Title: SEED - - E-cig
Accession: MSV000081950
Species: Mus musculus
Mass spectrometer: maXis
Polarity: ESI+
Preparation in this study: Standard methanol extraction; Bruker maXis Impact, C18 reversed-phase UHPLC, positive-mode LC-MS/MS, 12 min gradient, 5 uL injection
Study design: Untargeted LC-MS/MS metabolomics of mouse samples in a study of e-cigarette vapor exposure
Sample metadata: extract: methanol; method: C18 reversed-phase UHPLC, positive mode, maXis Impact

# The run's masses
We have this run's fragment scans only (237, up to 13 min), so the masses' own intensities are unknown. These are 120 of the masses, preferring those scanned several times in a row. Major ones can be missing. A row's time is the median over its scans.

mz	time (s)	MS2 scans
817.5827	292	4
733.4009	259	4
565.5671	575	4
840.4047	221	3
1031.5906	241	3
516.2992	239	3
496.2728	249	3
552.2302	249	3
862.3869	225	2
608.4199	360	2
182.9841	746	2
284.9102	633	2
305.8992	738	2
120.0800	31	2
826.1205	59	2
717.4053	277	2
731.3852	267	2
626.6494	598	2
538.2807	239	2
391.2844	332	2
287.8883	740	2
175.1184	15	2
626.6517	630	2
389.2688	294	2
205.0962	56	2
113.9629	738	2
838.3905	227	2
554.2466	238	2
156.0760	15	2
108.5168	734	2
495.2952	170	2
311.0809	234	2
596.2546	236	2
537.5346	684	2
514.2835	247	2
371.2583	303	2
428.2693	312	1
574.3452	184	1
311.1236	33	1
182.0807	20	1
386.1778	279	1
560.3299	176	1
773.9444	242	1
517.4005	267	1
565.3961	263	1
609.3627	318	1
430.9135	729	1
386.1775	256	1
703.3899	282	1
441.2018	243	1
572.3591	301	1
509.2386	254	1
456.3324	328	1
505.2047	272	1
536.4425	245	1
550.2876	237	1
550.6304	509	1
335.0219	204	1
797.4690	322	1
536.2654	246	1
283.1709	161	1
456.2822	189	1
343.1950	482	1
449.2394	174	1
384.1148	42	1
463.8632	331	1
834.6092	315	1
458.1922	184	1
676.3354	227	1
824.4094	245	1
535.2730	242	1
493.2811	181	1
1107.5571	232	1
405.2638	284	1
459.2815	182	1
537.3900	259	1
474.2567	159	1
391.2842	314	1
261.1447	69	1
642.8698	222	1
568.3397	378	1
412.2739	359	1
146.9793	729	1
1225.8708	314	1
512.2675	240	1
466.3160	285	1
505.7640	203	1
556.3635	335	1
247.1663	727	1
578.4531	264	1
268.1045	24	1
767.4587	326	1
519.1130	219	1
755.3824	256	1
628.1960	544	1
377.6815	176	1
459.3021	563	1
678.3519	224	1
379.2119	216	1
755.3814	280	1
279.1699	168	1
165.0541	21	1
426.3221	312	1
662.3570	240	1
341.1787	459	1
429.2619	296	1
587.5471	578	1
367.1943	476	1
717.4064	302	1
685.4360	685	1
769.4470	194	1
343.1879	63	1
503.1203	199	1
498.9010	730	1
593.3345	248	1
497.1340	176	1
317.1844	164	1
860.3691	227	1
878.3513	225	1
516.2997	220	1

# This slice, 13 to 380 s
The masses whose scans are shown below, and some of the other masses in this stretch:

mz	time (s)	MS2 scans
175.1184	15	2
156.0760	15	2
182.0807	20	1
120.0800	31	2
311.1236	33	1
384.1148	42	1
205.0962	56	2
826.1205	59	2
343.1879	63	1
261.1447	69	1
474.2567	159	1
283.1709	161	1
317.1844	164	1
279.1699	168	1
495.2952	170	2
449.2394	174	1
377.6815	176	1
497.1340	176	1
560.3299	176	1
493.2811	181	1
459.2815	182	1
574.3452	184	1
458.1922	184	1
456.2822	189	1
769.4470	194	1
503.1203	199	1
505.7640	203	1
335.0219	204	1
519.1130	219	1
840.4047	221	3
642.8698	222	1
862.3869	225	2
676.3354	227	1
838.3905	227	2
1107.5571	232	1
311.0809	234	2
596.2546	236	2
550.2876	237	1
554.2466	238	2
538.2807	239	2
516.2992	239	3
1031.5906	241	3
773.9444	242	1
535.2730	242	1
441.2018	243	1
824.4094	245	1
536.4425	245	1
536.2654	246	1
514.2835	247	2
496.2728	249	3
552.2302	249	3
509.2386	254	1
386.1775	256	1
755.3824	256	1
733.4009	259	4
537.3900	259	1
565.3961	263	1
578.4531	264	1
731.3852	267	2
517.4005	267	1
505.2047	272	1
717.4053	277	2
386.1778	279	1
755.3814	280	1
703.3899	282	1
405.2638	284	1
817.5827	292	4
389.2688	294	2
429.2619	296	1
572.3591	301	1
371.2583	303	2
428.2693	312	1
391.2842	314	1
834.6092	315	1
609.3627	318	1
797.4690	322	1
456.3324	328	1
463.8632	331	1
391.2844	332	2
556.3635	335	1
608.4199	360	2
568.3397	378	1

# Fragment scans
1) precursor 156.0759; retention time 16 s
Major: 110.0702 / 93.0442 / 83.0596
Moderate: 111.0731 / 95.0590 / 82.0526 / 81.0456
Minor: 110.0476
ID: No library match. No formula scored well. Mass differences fit CH2O2 to 110.0702. Small ions: 93.0442 C5H5N2+, 83.0596 C4H7N2+.

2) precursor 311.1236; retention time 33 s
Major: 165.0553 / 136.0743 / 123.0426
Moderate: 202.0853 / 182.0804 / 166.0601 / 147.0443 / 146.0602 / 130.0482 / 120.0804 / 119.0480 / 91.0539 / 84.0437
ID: Likely Glutamyltyrosine, NC(CCC(=O)NC(Cc1ccc(O)cc1)C(=O)O)C(=O)O (C14H18N2O6, [M+H]+). (p = 0.88). Class: Carboxylic acids and derivatives.
Structure candidates for C14H18N2O6 [M+H]+, most likely first: Glutamyltyrosine, NC(CCC(=O)NC(Cc1ccc(O)cc1)C(=O)O)C(=O)O, p=0.88 | other, p=0.12
Peak assignments: 202.0853: C12H12NO2+ | 182.0804: C9H12NO3+ | 147.0443: C9H7O2+ | 146.0602: C9H8NO+ | 136.0743: C8H10NO+ tyrosine immonium | 123.0426: C7H7O2+ | 120.0804: C8H10N+ phenylalanine immonium | 119.0480: C8H7O+ | 91.0539: C7H7+ benzyl/tropylium | 84.0437: C4H6NO+

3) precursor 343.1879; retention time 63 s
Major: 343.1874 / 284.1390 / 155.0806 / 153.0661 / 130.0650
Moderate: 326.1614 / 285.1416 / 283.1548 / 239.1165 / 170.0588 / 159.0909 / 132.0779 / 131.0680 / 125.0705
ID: [M+H]+ of C17H22N6O2; a weak lead is NC(N)=NCCCC1NC(=O)C(Cc2c[nH]c3ccccc23)NC1=O or something close to it. (p = 0.55). Class: Indoles and derivatives.
Peak assignments: 343.1874: C17H23N6O2+ precursor | 284.1390: C16H18N3O2+ | 283.1548: C16H19N4O+ | 239.1165: C15H15N2O+ | 170.0588: C11H8NO+ | 159.0909: C10H11N2+ | 155.0806: C7H11N2O2+ | 153.0661: C7H9N2O2+ | 130.0650: C9H8N+ | 125.0705: C6H9N2O+

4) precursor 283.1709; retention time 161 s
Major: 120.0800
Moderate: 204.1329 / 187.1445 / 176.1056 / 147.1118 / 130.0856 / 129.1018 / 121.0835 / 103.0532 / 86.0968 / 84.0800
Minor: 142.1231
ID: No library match. No formula scored well.

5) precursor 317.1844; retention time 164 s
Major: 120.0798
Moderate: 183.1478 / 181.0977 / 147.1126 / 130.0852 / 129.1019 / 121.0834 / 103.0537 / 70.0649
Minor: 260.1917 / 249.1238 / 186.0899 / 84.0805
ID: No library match. No formula scored well. Small ions: 147.1126 C6H15N2O2+, 130.0852 C6H12NO2+, 129.1019 C6H13N2O+, 120.0798 C8H10N+, 103.0537 C8H7+, 70.0649 C4H8N+.

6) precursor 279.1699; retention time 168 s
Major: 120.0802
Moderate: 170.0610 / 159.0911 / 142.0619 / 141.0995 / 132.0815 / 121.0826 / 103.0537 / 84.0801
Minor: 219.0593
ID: [M+H]+ of C15H22N2O3; a weak lead is 2-[[(2S)-2-amino-3-phenylpropanoyl]amino]hexanoic acid, CCCCC(NC(=O)C(N)Cc1ccccc1)C(=O)O or something close to it. (p = 0.52). Class: Carboxylic acids and derivatives.
Peak assignments: 159.0911: C10H11N2+ | 120.0802: C8H10N+ | 103.0537: C8H7+ | 84.0801: C5H10N+

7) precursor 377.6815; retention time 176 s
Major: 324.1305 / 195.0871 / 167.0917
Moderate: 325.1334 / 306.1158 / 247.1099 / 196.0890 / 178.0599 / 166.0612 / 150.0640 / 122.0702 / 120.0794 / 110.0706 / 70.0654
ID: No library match. No formula scored well. Small ions: 167.0917 C7H11N4O+, 110.0706 C5H8N3+.

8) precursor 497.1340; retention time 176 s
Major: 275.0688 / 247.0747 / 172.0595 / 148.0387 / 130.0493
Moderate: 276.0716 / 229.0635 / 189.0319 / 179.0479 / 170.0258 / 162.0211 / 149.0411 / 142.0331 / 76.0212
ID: Ion C20H25N4O9S+, likely [M+H]+ of C20H24N4O9S; structure open. (p = 0.80). Class: Carboxylic acids and derivatives.
Structure candidates for C20H24N4O9S [M+H]+, most likely first: CC(=O)NC(CCC(=O)NC(CSC(=O)c1ccccc1NC=O)C(=O)NCC(=O)O)C(=O)O (in silico), p=0.10 | other, p=0.90
Peak assignments: 247.0747: C17H11O2+ | 172.0595: C7H10NO4+ | 170.0258: C7H8NO2S+ | 162.0211: C5H8NO3S+ | 148.0387: C8H6NO2+ | 142.0331: C2H8NO6+ | 130.0493: C5H8NO3+ | 76.0212: C2H6NS+

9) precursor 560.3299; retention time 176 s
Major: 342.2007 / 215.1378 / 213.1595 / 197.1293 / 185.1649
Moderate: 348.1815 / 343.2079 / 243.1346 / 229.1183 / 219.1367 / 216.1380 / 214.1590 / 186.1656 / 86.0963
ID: [M+H]+ of C25H45N5O9; a weak lead is CCC(C)C(NC(=O)C(NC(=O)C(CC(C)C)NC(=O)C(N)CCC(=O)O)C(C)C)C(=O)NC(CO)C(=O)O or something close to it. (p = 0.52).
Peak assignments: 343.2079: C16H29N3O5+• | 342.2007: C16H28N3O5+ | 243.1346: C14H17N3O+• | 219.1367: C14H19O2+ | 216.1380: C14H18NO+ | 215.1378: C10H19N2O3+ | 214.1590: C15H20N+ | 213.1595: C11H21N2O2+ | 185.1649: C10H21N2O+ | 86.0963: C5H12N+

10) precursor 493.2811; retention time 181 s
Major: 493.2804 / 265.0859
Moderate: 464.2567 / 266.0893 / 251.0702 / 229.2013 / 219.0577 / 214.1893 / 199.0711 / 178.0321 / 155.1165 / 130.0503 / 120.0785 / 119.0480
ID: The ion is C28H37N4O4+.

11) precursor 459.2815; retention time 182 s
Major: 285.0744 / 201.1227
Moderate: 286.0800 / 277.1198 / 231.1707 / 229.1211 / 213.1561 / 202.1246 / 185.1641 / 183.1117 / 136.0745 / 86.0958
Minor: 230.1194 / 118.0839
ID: Ion formula probably C21H39N4O7+. This spectrum alone may not be enough to confirm it.

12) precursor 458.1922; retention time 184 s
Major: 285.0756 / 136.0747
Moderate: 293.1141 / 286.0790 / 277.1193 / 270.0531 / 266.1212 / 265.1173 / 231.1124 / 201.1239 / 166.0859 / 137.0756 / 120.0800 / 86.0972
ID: [M+H]+ of C23H27N3O7; a weak lead is Tyr-Glu-Phe, NC(Cc1ccc(O)cc1)C(=O)NC(CCC(=O)O)C(=O)NC(Cc1ccccc1)C(=O)O or something close to it. (p = 0.59).
Peak assignments: 277.1193: C17H15N3O+• | 265.1173: C13H17N2O4+ | 231.1124: C13H15N2O2+ | 166.0859: C9H12NO2+ | 136.0747: C8H10NO+ | 120.0800: C8H10N+

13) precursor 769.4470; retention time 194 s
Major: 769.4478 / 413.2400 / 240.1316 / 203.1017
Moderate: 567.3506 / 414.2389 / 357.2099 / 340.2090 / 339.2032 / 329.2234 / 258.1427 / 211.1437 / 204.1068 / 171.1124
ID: Ion formula probably C35H61N8O11+. (p = 0.69).
Peak assignments: 769.4478: C35H61N8O11+ precursor | 414.2389: C24H28N7+ | 357.2099: C15H33O9+ | 340.2090: C16H28N4O4+• | 339.2032: C17H23N8+ | 329.2234: C9H29N8O5+ | 240.1316: C9H16N6O2+• | 211.1437: C11H19N2O2+ | 203.1017: C8H15N2O4+ | 171.1124: C8H15N2O2+

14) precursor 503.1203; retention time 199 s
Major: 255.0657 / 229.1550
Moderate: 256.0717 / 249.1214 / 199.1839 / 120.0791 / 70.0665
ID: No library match. Candidate ion formulas, none certain: C19H30NaO10P2+ 0.15.

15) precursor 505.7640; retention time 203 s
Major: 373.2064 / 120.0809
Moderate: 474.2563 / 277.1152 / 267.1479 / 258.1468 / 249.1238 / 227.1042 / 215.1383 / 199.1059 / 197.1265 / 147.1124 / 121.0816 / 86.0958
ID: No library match. No formula scored well. Small ions: 147.1124 C6H15N2O2+, 86.0958 C5H12N+.

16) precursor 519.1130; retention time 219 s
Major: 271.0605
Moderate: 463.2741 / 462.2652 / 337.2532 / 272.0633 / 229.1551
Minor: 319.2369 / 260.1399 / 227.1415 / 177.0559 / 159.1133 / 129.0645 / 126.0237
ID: Ion formula probably C24H23O13+. This ion alone may not settle the call.

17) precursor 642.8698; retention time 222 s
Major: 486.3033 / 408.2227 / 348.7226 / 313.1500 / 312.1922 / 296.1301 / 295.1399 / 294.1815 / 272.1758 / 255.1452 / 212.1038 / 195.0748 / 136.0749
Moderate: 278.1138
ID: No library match. No formula scored well. Small ions: 136.0749 C8H10NO+.

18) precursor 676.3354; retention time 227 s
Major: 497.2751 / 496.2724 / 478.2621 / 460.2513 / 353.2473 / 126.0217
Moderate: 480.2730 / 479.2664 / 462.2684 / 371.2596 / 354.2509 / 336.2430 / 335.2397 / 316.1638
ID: Ion C32H54NO12S+, likely [M+H]+ of C32H53NO12S; structure open. (p = 0.76).
Peak assignments: 496.2724: C22H42NO11+ | 480.2730: C29H38NO5+ | 478.2621: C22H40NO10+ | 462.2684: C22H40NO9+ | 460.2513: C22H38NO9+ | 371.2596: C21H39O3S+ | 335.2397: C21H35OS+ | 126.0217: C2H8NO3S+

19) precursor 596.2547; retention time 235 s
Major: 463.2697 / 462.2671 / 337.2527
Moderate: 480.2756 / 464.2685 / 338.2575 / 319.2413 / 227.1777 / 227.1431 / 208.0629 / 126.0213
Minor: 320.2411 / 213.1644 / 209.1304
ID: [M+H]+ of C26H45NO10S2; a weak lead is 3-Sulfocholyltaurine, CC(CCC(=O)NCCS(=O)(=O)O)C1CCC2C3C(O)CC4CC(OS(=O)(=O)O)CCC4(C)C3CC(O)C12C or something close to it. (p = 0.53). Class: Steroids and steroid derivatives.
Structure candidates for C26H45NO10S2 [M+H]+, most likely first: 3-Sulfocholyltaurine, CC(CCC(=O)NCCS(=O)(=O)O)C1CCC2C3C(O)CC4CC(OS(=O)(=O)O)CCC4(C)C3CC(O)C12C, p=0.40 | CC(CCC(=O)NCCS(=O)(=O)O)C1CCC2C3C(OS(=O)(=O)O)CC4CC(O)CCC4(C)C3CC(O)C12C, p=0.13 | CC(CCC(=O)NCCS(=O)(=O)O)C1CCC2C3C(OS(=O)(=O)O)C(O)C4CC(O)CCC4(C)C3CCC12C, p=0.06 | other, p=0.41
Peak assignments: 320.2411: C16H34NO5+ | 319.2413: C24H31+ | 227.1777: C17H23+ | 208.0629: C7H14NO4S+ | 126.0213: C2H8NO3S+

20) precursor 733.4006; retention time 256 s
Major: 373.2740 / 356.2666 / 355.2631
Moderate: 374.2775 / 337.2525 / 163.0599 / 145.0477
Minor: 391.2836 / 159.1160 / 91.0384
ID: Ion C36H61O15+, likely [M+H]+ of C36H60O15; structure open.

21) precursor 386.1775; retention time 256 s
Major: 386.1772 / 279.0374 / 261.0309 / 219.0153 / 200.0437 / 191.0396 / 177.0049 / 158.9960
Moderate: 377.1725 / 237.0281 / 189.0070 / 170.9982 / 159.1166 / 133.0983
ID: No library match. No formula scored well.

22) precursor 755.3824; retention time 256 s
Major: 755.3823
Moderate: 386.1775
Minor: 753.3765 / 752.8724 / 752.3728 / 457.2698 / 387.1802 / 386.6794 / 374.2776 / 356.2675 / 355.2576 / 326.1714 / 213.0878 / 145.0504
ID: Appears at about the same time as scan 20, and the two masses fit one molecule, C36H60O15, as [M+H]+ there and [M+Na]+ here. So this ion is probably C36H60NaO15+.

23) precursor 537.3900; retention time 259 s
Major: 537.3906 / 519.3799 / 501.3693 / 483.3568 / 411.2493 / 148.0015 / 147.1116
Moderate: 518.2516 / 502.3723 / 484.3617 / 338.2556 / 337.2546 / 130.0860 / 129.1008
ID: Likely Lys-CA, CC(CCC(=O)NC(CCCCN)C(=O)O)C1CCC2C3C(O)CC4CC(O)CCC4(C)C3CC(O)C12C or a close isomer (C30H52N2O6, [M+H]+).

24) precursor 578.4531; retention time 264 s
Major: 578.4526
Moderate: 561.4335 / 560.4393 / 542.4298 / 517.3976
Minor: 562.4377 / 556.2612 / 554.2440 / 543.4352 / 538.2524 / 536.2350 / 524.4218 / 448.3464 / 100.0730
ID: Ion C33H60N3O5+, likely [M+H]+ of C33H59N3O5; structure open.

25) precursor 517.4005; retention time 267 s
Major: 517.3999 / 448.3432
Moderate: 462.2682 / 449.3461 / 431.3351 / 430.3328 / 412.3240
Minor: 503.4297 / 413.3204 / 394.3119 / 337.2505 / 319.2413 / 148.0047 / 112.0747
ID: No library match. Candidate ion formulas, none certain: C31H53N2O4+ 0.11. Small ions: 112.0747 C6H10NO+.

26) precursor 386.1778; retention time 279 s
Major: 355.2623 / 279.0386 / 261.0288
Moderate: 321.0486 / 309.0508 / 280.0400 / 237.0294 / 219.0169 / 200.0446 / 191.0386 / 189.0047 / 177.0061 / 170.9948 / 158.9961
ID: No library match. No formula scored well.

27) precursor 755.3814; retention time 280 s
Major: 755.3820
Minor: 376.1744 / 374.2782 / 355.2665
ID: The ion is C36H60NaO15+. This ion alone may not settle the call.

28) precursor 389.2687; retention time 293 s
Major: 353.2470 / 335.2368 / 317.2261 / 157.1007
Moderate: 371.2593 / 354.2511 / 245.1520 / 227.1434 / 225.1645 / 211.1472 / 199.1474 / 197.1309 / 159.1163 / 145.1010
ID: The ion is C24H37O4+. (p = 1.00). Class: Steroids and steroid derivatives.
Peak assignments: 353.2470: C24H33O2+ | 245.1520: C16H21O2+ | 211.1472: C16H19+ | 199.1474: C15H19+ | 197.1309: C15H17+ | 159.1163: C12H15+ | 157.1007: C12H13+ | 145.1010: C11H13+

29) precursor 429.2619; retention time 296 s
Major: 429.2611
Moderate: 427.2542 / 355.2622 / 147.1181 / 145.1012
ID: The ion is C24H38NaO5+. (p = 0.93).
Structure candidates for C24H38O5 [M+Na]+, most likely first: 3-Dehydrocholic acid, CC(CCC(=O)O)C1CCC2C3C(O)CC4CC(=O)CCC4(C)C3CC(O)C12C, p=0.25 | CC1CC(=O)C(C)(CCC(=O)O)C2CCC3(C)C(C(C)CCC(=O)O)CCC3C12, p=0.05 | Alfaprostol, COC(=O)CCCC=CCC1C(O)CC(O)C1C#CC(O)CCC1CCCCC1, p=0.04 | 3alpha,6beta,7beta-Trihydroxy-5beta-chol-22-en-24-oic Acid, CC(C=CC(=O)O)C1CCC2C3C(O)C(O)C4CC(O)CCC4(C)C3CCC12C, p=0.03 | other, p=0.63
Peak assignments: 355.2622: C24H35O2+ | 145.1012: C11H13+

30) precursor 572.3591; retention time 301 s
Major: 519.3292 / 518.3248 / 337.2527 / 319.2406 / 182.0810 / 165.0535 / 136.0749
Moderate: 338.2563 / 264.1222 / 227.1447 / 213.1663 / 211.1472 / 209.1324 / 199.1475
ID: Tyr-CA, CC(CCC(=O)NC(Cc1ccc(O)cc1)C(=O)O)C1CCC2C3C(O)CC4CC(O)CCC4(C)C3CC(O)C12C or a close isomer (C33H49NO7, [M+H]+). (p = 0.97). Class: Steroids and steroid derivatives.
Structure candidates for C33H49NO7 [M+H]+, most likely first: Tyr-CA, CC(CCC(=O)NC(Cc1ccc(O)cc1)C(=O)O)C1CCC2C3C(O)CC4CC(O)CCC4(C)C3CC(O)C12C, p=0.42 | CC(CCC(=O)NC(Cc1ccc(O)cc1)C(=O)O)C1C(O)CC2C3C(O)CC4CC(O)CCC4(C)C3CCC21C (in silico), p=0.03 | other, p=0.55
Peak assignments: 518.3248: C33H44NO4+ | 319.2406: C24H31+ | 264.1222: C14H18NO4+ | 211.1472: C16H19+ | 209.1324: C16H17+ | 199.1475: C15H19+ | 182.0810: C9H12NO3+ | 165.0535: C9H9O3+ | 136.0749: C8H10NO+

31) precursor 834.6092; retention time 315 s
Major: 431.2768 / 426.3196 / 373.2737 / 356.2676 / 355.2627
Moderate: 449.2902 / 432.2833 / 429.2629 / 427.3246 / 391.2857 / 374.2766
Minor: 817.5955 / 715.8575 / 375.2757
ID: The ion is C48H84NO10+. (p = 0.97). Class: Steroids and steroid derivatives.
Peak assignments: 431.2768: C26H39O5+ | 429.2629: C26H37O5+ | 426.3196: C24H44NO5+ | 391.2857: C27H37NO+• | 373.2737: C27H35N+• | 355.2627: C24H35O2+

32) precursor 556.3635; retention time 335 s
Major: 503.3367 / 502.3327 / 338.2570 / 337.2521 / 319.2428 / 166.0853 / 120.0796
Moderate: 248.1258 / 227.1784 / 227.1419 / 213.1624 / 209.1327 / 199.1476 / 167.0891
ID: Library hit: Phe-CA; C33H49NO6; [M+H]+; CC(CCC(=O)NC(Cc1ccccc1)C(=O)O)C1CCC2C3C(O)CC4CC(O)CCC4(C)C3CC(O)C12C.
Peak assignments: 337.2521: C24H33O+ | 227.1784: C17H23+ | 227.1419: C16H19O+ | 213.1624: C16H21+ | 199.1476: C15H19+ | 166.0853: C9H12NO2+ | 120.0796: C8H10N+ phenylalanine immonium

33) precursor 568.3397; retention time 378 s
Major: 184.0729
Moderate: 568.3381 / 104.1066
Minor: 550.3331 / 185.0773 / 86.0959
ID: LPC 22:6, C30H50NO7P, [M+H]+; lysophosphatidylcholine by its class-specific fragments.
Peak assignments: 568.3381: C30H51NO7P+ precursor | 184.0729: C5H15NO4P+ | 104.1066: C5H14NO+

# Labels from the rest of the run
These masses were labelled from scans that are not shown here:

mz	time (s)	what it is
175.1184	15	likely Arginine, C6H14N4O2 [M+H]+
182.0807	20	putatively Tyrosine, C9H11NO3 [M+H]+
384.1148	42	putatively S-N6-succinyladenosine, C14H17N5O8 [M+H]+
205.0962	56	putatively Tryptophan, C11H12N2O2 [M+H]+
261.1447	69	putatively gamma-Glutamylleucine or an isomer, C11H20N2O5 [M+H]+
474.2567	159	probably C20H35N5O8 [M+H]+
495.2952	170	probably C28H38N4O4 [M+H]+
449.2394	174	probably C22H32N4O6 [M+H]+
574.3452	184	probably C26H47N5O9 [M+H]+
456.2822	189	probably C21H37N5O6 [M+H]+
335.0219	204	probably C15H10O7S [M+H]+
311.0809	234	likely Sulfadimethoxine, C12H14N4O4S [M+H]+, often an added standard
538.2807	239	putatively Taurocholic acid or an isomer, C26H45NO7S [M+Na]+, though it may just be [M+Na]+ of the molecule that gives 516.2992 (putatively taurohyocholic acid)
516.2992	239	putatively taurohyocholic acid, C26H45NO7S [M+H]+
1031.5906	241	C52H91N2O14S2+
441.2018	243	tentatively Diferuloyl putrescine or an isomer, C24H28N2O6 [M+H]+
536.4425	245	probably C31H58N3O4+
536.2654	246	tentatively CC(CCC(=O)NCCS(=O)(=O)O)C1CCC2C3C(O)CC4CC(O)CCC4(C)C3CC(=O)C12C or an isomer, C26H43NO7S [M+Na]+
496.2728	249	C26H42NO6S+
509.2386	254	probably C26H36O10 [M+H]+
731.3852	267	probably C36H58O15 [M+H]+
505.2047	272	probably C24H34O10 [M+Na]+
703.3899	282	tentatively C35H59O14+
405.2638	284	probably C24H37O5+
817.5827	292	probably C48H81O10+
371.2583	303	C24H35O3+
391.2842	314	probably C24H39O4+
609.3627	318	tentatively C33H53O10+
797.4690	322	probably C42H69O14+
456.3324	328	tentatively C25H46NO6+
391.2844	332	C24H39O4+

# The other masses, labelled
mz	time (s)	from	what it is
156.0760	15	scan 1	not assigned
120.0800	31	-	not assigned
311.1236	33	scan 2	likely Glutamyltyrosine, C14H18N2O6 [M+H]+
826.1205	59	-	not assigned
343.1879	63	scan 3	tentatively NC(N)=NCCCC1NC(=O)C(Cc2c[nH]c3ccccc23)NC1=O or an isomer, C17H22N6O2 [M+H]+
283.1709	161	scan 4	not assigned
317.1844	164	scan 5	not assigned
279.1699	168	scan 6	tentatively 2-[[(2S)-2-amino-3-phenylpropanoyl]amino]hexanoic acid or an isomer, C15H22N2O3 [M+H]+
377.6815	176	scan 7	not assigned
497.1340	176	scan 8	probably C20H24N4O9S [M+H]+
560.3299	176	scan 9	tentatively CCC(C)C(NC(=O)C(NC(=O)C(CC(C)C)NC(=O)C(N)CCC(=O)O)C(C)C)C(=O)NC(CO)C(=O)O or an isomer, C25H45N5O9 [M+H]+
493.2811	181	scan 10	probably C28H37N4O4+
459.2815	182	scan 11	tentatively C21H39N4O7+
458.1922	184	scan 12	tentatively Tyr-Glu-Phe or an isomer, C23H27N3O7 [M+H]+
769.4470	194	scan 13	tentatively C35H61N8O11+
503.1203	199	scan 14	not assigned
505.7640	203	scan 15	not assigned
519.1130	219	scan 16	tentatively C24H23O13+
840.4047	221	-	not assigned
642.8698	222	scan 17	not assigned
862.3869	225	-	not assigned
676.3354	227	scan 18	probably C32H53NO12S [M+H]+
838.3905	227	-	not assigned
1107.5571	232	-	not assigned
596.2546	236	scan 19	tentatively 3-Sulfocholyltaurine or an isomer, C26H45NO10S2 [M+H]+
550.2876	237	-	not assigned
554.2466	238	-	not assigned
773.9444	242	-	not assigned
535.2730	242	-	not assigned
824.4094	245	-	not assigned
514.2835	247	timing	probably [M+H]+ of the molecule that gives 536.2654 (C26H43NO7S)
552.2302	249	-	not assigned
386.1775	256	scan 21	not assigned
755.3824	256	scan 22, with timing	probably [M+Na]+ of the molecule that gives 733.4009 (C36H60O15)
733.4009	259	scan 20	probably C36H60O15 [M+H]+
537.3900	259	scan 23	likely Lys-CA or an isomer, C30H52N2O6 [M+H]+
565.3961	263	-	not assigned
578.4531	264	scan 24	probably C33H59N3O5 [M+H]+
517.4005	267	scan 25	not assigned
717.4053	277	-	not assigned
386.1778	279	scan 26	not assigned
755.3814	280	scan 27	probably C36H60NaO15+
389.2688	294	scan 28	C24H37O4+
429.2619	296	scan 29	C24H38NaO5+
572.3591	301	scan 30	Tyr-CA or an isomer, C33H49NO7 [M+H]+
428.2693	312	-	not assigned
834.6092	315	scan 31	C48H84NO10+
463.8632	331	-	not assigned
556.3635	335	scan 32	putatively Phe-CA, C33H49NO6 [M+H]+
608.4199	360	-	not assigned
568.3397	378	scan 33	LPC 22:6, C30H50NO7P [M+H]+

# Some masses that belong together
- At 246 s, 2 masses probably come from one molecule, tentatively CC(CCC(=O)NCCS(=O)(=O)O)C1CCC2C3C(O)CC4CC(O)CCC4(C)C3CC(=O)C12C or an isomer (C26H43NO7S): 536.2654 [M+Na]+ and 514.2835 [M+H]+.
- At 259 s, 2 masses probably come from one molecule, C36H60O15: 733.4009 [M+H]+ and 755.3824 [M+Na]+.